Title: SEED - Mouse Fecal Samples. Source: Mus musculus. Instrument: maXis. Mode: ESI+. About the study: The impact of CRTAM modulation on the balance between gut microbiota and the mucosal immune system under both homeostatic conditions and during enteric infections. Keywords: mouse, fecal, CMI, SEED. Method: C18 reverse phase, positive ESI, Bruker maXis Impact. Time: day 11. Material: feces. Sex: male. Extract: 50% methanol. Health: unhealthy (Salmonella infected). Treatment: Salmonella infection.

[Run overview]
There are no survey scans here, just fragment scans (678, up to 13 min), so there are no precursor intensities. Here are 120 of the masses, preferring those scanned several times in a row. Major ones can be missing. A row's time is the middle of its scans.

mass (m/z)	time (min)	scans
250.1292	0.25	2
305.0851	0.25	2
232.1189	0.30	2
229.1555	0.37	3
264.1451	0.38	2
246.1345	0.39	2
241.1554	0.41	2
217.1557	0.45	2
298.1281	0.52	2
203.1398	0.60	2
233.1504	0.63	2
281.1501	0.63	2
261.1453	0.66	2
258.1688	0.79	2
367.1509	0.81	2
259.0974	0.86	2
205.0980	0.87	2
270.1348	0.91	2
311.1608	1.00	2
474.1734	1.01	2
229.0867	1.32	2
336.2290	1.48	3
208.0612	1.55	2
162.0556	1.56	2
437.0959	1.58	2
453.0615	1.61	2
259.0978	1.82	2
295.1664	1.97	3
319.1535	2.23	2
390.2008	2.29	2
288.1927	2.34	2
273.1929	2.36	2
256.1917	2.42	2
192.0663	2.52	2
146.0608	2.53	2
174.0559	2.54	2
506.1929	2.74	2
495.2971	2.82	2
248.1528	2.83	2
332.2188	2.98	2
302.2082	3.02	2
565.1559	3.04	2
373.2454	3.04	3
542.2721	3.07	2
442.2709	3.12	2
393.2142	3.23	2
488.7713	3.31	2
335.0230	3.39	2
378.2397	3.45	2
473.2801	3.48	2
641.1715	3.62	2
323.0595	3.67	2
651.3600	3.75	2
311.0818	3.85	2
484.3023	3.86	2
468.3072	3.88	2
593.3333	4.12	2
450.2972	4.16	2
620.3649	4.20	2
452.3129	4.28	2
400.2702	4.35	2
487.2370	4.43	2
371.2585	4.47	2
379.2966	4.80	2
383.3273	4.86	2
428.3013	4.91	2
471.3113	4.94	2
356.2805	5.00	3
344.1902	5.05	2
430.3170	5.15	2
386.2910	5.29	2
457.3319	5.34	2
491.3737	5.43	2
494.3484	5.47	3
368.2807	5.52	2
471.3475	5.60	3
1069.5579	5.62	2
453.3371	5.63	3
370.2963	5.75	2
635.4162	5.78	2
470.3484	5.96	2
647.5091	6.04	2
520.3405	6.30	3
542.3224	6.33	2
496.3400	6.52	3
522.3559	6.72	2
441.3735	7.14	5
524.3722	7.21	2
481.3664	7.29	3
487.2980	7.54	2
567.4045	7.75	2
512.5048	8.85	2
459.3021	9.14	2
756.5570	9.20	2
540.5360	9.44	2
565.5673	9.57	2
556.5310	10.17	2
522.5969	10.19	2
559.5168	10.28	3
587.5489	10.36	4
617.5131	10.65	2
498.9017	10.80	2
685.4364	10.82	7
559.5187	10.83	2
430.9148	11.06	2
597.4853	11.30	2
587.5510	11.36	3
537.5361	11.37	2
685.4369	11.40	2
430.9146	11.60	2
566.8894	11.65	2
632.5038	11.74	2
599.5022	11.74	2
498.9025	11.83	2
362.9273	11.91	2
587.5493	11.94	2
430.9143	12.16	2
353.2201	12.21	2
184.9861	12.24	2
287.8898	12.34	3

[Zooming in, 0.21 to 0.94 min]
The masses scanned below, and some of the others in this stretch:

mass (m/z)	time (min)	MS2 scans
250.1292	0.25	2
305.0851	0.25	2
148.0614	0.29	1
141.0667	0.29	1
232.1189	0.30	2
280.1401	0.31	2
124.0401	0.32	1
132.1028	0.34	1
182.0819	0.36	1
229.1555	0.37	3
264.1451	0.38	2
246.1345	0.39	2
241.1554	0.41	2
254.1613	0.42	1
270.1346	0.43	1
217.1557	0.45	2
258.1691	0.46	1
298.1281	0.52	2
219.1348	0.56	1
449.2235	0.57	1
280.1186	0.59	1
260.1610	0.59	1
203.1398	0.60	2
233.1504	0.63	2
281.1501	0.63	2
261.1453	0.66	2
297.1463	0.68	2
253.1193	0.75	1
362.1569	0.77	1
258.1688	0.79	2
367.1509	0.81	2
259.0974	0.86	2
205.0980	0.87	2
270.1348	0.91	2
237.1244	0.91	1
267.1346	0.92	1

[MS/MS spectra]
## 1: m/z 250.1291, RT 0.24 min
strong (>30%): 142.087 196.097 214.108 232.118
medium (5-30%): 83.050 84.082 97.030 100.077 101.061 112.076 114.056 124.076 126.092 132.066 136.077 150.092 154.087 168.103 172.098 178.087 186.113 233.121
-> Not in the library, but it fragments like a known compound (CC(CO)NC(C=O)C(O)C(O)C(O)CO) offset by +12.0000 = +C. So [M+H]+ of C10H19NO6. Treat the relationship as a lead only.

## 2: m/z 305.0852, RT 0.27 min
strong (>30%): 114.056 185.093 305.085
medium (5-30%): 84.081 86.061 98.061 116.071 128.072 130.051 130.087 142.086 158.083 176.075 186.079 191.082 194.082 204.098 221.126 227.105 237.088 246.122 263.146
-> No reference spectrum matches. No formula scored well. Low-mass fragments fit 130.087 C6H12NO2+, 130.051 C5H8NO3+, 116.071 C5H10NO2+, 114.056 C5H8NO2+, 84.081 C5H10N+.

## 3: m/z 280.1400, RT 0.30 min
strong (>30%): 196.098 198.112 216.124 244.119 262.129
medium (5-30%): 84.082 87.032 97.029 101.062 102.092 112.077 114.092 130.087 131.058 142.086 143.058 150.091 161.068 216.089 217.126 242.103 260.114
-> C11H22NO7+; most likely C11H21NO7 as [M+H]+. No structure assigned.

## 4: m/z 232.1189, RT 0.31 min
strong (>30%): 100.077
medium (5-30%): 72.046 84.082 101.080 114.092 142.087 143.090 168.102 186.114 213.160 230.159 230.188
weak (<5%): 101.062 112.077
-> Appears at about the same time as scan 1, and the two masses fit one molecule, C10H19NO6, as [M+H]+ there and [M+H-H2O]+ here. The ion is then C10H18NO5+.

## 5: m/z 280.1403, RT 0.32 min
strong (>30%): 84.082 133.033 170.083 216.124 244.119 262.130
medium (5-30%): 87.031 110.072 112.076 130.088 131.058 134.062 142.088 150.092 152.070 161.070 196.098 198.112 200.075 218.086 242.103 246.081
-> Ion formula probably C11H22NO7+.
Chance of each structure for C11H21NO7 [M+H]+:
CC(C)C(NCC(=O)C(O)C(O)C(O)CO)C(=O)O, p=20%
N-(1-deoxy-fructopyranos-1-yl)-valine betaine, CC(C)C(NCC1(O)OCC(O)C(O)C1O)C(=O)O, p=20%
N-(1-Deoxy-1-fructosyl)valine, CC(C)C(NCC1(O)OC(CO)C(O)C1O)C(=O)O, p=13%
not listed, p=47%

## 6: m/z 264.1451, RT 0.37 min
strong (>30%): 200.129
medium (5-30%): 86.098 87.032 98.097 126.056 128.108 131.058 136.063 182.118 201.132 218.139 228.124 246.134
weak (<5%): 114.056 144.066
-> Fragment formulas: 200.129 C10H18NO3+, 182.118 C10H16NO2+. C11H22NO6+; most likely C11H21NO6 as [M+H]+. No structure assigned. Likely class: Carboxylic acids and derivatives.
Chance of each structure for C11H21NO6 [M+H]+:
CC(C)CC(NCC(=O)C(O)C(O)CO)C(=O)O, p=19%
CC(C)CC(NCC1(O)OCC(O)C1O)C(=O)O (in silico), p=16%
not listed, p=65%

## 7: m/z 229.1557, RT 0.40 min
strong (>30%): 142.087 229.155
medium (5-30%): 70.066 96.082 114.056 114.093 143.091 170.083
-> Tentatively Tmap, CC(C(=O)N1CCCC1C(=O)[O-])[N+](C)(C)C (C11H21N2O3, [M]+).
Chance of each structure:
Tmap, CC(C(=O)N1CCCC1C(=O)[O-])[N+](C)(C)C as [M]+, p=67%
C[N+](C)(C)CCC(=O)N1CCCC1C(=O)O as [M]+ (in silico), p=3%
not listed, p=30%

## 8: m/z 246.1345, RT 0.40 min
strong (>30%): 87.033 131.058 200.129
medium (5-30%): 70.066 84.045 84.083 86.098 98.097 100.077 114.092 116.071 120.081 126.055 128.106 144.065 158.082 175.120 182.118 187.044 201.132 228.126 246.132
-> Elutes with scan 6, and together they fit one molecule, C11H21NO6, as [M+H]+ there and [M+H-H2O]+ here. The ion is then C11H20NO5+.

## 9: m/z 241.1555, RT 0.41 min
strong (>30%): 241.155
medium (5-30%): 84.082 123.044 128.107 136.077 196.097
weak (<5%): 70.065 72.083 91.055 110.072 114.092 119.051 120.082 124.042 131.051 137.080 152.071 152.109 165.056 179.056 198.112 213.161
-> Ion formula probably C12H21N2O3+.

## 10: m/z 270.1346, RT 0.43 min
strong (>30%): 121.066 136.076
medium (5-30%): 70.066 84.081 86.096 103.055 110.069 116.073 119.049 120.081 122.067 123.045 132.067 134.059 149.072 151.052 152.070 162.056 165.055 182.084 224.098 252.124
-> Ion formula C13H20NO5+; adduct and structure open.

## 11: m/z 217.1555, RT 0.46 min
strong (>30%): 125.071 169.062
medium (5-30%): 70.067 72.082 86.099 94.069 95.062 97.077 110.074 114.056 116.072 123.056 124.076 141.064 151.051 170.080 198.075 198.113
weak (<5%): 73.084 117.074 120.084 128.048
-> Ion formula C10H21N2O3+; adduct and structure open. A better scan would help confirm this. Much of the strong signal is not assigned to this ion.

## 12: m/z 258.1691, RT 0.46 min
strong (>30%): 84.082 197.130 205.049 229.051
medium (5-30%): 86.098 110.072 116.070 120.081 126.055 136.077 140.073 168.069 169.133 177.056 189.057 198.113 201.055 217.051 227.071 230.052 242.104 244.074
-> Ion formula probably C13H24NO4+. This spectrum alone may not be enough to confirm it. Much of the strong signal is not assigned to this ion.

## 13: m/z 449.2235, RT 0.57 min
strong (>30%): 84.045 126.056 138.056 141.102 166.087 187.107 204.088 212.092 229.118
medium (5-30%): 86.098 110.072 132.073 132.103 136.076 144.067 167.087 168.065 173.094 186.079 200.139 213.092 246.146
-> Peaks explained: 212.092 C10H14NO4+, 126.056 C6H8NO2+. C18H33N4O9+; most likely C18H32N4O9 as [M+H]+. No structure assigned.
Chance of each structure for C18H32N4O9 [M+H]+:
CC(=O)NC1C(NC(=O)CC(N)C(=O)NC(CC(C)C)C(=O)O)OC(CO)C(O)C1O (in silico), p=12%
CCC(C)C(NC(=O)C(N)CC(=O)NC1OC(CO)C(O)C(O)C1NC(C)=O)C(=O)O (in silico), p=5%
not listed, p=83%

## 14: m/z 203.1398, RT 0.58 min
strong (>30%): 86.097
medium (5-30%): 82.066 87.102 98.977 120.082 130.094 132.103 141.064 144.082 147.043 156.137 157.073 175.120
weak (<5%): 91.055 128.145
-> [M+H]+ of C9H18N2O3; a weak lead is Ala-Leu, CC(C)CC(NC(=O)C(C)N)C(=O)O or something close to it. Likely class: Carboxylic acids and derivatives.

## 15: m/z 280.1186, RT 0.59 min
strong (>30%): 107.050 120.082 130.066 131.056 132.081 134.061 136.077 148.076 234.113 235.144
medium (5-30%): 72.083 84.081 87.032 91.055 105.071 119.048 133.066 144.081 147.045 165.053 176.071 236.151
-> Fragment formulas: 234.113 C13H16NO3+, 136.077 C8H10NO+, 134.061 C8H8NO+, 120.082 C8H10N+. C14H18NO5+; most likely C14H17NO5 as [M+H]+. No structure assigned.

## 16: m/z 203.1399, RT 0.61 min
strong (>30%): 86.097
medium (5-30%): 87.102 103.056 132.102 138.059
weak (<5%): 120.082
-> [M+H]+ of C9H18N2O3; a weak lead is Ala-Leu, CC(C)CC(NC(=O)C(C)N)C(=O)O or something close to it.

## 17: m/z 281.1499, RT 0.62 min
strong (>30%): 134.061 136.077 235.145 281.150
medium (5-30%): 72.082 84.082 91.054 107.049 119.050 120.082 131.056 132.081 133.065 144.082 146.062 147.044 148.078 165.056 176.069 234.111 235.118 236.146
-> C14H21N2O4+; most likely C14H20N2O4 as [M+H]+. No structure assigned. Likely class: Carboxylic acids and derivatives.
Chance of each structure for C14H20N2O4 [M+H]+:
CCCNCC(=O)NC(Cc1ccc(O)cc1)C(=O)O, p=11%
CC(C)NCC(=O)NC(Cc1ccc(O)cc1)C(=O)O, p=8%
2-(5-aminopentanoylamino)-3-(4-hydroxyphenyl)propanoic acid, NCCCCC(=O)NC(Cc1ccc(O)cc1)C(=O)O, p=7%
not listed, p=74%

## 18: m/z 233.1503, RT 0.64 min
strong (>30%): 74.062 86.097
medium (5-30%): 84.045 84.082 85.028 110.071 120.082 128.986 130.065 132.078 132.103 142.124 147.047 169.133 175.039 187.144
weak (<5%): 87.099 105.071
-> C10H21N2O4+; most likely C10H20N2O4 as [M+H]+. No structure assigned. Likely class: Carboxylic acids and derivatives. A better scan would help confirm this.
Chance of each structure for C10H20N2O4 [M+H]+:
Thr-Ile, CCC(C)C(NC(=O)C(N)C(C)O)C(=O)O, p=17%
Threonylleucine, CC(C)CC(NC(=O)C(N)C(C)O)C(=O)O, p=5%
not listed, p=78%

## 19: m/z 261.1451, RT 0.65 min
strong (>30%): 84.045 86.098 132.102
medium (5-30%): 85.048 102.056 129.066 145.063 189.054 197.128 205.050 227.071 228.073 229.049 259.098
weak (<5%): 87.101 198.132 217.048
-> C11H21N2O5+; most likely C11H20N2O5 as [M+H]+. No structure assigned. A better scan would help confirm this.
Chance of each structure for C11H20N2O5 [M+H]+:
Glu-Leu, CC(C)CC(NC(=O)C(N)CCC(=O)O)C(=O)O, p=13%
glutamylisoleucine, CCC(C)C(NC(=O)C(N)CCC(=O)O)C(=O)O, p=4%
not listed, p=83%

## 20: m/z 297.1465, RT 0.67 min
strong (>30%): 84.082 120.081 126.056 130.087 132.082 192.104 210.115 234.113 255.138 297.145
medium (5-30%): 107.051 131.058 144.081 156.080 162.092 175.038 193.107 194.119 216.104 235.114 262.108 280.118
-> Ion formula probably C14H21N2O5+. A better scan would help confirm this.

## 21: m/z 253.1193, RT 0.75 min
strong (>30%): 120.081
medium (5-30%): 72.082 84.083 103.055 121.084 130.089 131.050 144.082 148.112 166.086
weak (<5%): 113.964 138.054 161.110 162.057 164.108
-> [M+H]+ of C12H16N2O4; a weak lead is Ser-phe, NC(CO)C(=O)NC(Cc1ccccc1)C(=O)O or something close to it.
Chance of each structure for C12H16N2O4 [M+H]+:
Ser-phe, NC(CO)C(=O)NC(Cc1ccccc1)C(=O)O, p=38%
H-Phe-Ser-OH, NC(Cc1ccccc1)C(=O)NC(CO)C(=O)O, p=3%
not listed, p=59%

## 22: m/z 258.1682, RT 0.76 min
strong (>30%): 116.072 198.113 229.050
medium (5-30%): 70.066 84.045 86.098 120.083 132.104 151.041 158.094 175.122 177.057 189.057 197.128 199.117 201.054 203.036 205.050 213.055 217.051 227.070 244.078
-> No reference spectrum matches. No formula scored well. Low-mass fragments fit 86.098 C5H12N+.

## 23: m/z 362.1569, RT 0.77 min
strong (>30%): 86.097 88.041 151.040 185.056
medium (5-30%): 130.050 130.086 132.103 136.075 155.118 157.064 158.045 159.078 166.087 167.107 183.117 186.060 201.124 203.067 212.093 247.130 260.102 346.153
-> Assigned product ions: 185.056 C7H9N2O4+, 151.040 C8H7O3+. C14H24N3O8+; most likely C14H23N3O8 as [M+H]+. No structure assigned.
Chance of each structure for C14H23N3O8 [M+H]+:
Asp-Asp-Ile, CCC(C)C(NC(=O)C(CC(=O)O)NC(=O)C(N)CC(=O)O)C(=O)O, p=16%
Asp-Asp-Leu, CC(C)CC(NC(=O)C(CC(=O)O)NC(=O)C(N)CC(=O)O)C(=O)O, p=11%
not listed, p=73%

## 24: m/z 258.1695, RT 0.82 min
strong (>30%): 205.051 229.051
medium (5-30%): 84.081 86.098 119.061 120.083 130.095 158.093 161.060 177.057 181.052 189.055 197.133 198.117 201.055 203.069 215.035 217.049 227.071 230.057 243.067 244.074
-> Ion formula probably C13H24NO4+. This spectrum alone may not be enough to confirm it. Much of the strong signal is not assigned to this ion.

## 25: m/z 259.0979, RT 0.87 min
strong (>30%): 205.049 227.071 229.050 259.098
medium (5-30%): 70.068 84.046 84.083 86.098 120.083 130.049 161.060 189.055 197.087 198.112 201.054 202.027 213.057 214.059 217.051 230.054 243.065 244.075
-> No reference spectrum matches. No formula scored well. Neutral losses: CH4O to 227.071, C2H6O to 213.057.

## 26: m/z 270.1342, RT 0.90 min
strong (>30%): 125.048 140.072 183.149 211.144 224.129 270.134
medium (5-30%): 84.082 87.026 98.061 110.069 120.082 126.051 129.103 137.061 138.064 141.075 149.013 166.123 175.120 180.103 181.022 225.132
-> Ion formula probably C13H20NO5+.

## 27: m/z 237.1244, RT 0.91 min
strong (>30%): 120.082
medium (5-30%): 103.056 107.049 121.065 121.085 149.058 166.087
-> C12H17N2O3+; most likely C12H16N2O3 as [M+H]+. No structure assigned. Likely class: Carboxylic acids and derivatives.
Chance of each structure for C12H16N2O3 [M+H]+:
2-(ethylcarbamoylamino)-3-phenylpropanoic acid, CCNC(=O)NC(Cc1ccccc1)C(=O)O, p=14%
Ala-phe, CC(N)C(=O)NC(Cc1ccccc1)C(=O)O, p=11%
beta-Ala-Phe, NCCC(=O)NC(Cc1ccccc1)C(=O)O, p=5%
not listed, p=70%

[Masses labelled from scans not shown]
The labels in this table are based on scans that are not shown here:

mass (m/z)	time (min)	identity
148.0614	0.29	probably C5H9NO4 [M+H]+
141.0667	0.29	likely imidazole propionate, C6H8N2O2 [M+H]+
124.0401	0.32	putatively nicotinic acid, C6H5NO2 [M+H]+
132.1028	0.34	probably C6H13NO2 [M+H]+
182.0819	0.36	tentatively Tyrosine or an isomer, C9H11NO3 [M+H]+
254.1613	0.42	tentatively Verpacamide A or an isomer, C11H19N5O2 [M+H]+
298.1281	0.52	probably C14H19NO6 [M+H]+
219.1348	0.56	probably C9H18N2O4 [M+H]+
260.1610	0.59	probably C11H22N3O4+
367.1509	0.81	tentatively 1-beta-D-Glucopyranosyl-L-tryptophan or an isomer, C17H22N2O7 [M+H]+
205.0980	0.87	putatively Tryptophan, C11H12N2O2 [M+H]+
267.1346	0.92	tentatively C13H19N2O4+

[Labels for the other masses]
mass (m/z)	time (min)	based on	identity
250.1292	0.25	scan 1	probably C10H19NO6 [M+H]+
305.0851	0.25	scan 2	not assigned
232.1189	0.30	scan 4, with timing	probably [M+H-H2O]+ of the molecule that gives 250.1292 (C10H19NO6)
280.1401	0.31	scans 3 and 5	probably C11H21NO7 [M+H]+
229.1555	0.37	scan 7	tentatively Tmap, C11H21N2O3 [M]+
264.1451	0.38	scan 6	probably C11H21NO6 [M+H]+
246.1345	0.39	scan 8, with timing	probably [M+H-H2O]+ of the molecule that gives 264.1451 (C11H21NO6)
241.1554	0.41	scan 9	tentatively C12H21N2O3+
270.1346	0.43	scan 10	C13H20NO5+
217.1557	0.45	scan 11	probably C10H21N2O3+ (the spectrum may be mixed)
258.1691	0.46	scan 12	tentatively C13H24NO4+ (the spectrum may be mixed)
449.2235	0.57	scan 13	probably C18H32N4O9 [M+H]+
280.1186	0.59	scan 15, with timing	probably [M+H-H2O]+ of the molecule that gives 298.1281 (C14H19NO6)
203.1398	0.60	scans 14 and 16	tentatively Ala-Leu or an isomer, C9H18N2O3 [M+H]+
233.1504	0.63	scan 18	probably C10H20N2O4 [M+H]+
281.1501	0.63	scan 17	probably C14H20N2O4 [M+H]+
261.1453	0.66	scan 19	probably C11H20N2O5 [M+H]+
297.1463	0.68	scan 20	tentatively C14H21N2O5+
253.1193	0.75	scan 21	tentatively Ser-phe or an isomer, C12H16N2O4 [M+H]+
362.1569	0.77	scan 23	probably C14H23N3O8 [M+H]+
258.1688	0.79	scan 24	tentatively C13H24NO4+ (the spectrum may be mixed)
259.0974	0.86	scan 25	not assigned
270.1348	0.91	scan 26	tentatively C13H20NO5+
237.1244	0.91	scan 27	probably C12H16N2O3 [M+H]+

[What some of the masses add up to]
- At 0.25 min, 2 masses probably come from one molecule, C10H19NO6: 250.1292 [M+H]+ and 232.1189 [M+H-H2O]+.
- At 0.38 min, 2 masses probably come from one molecule, C11H21NO6: 264.1451 [M+H]+ and 246.1345 [M+H-H2O]+.
- At 0.52 min, 2 masses probably come from one molecule, C14H19NO6: 298.1281 [M+H]+ and 280.1186 [M+H-H2O]+.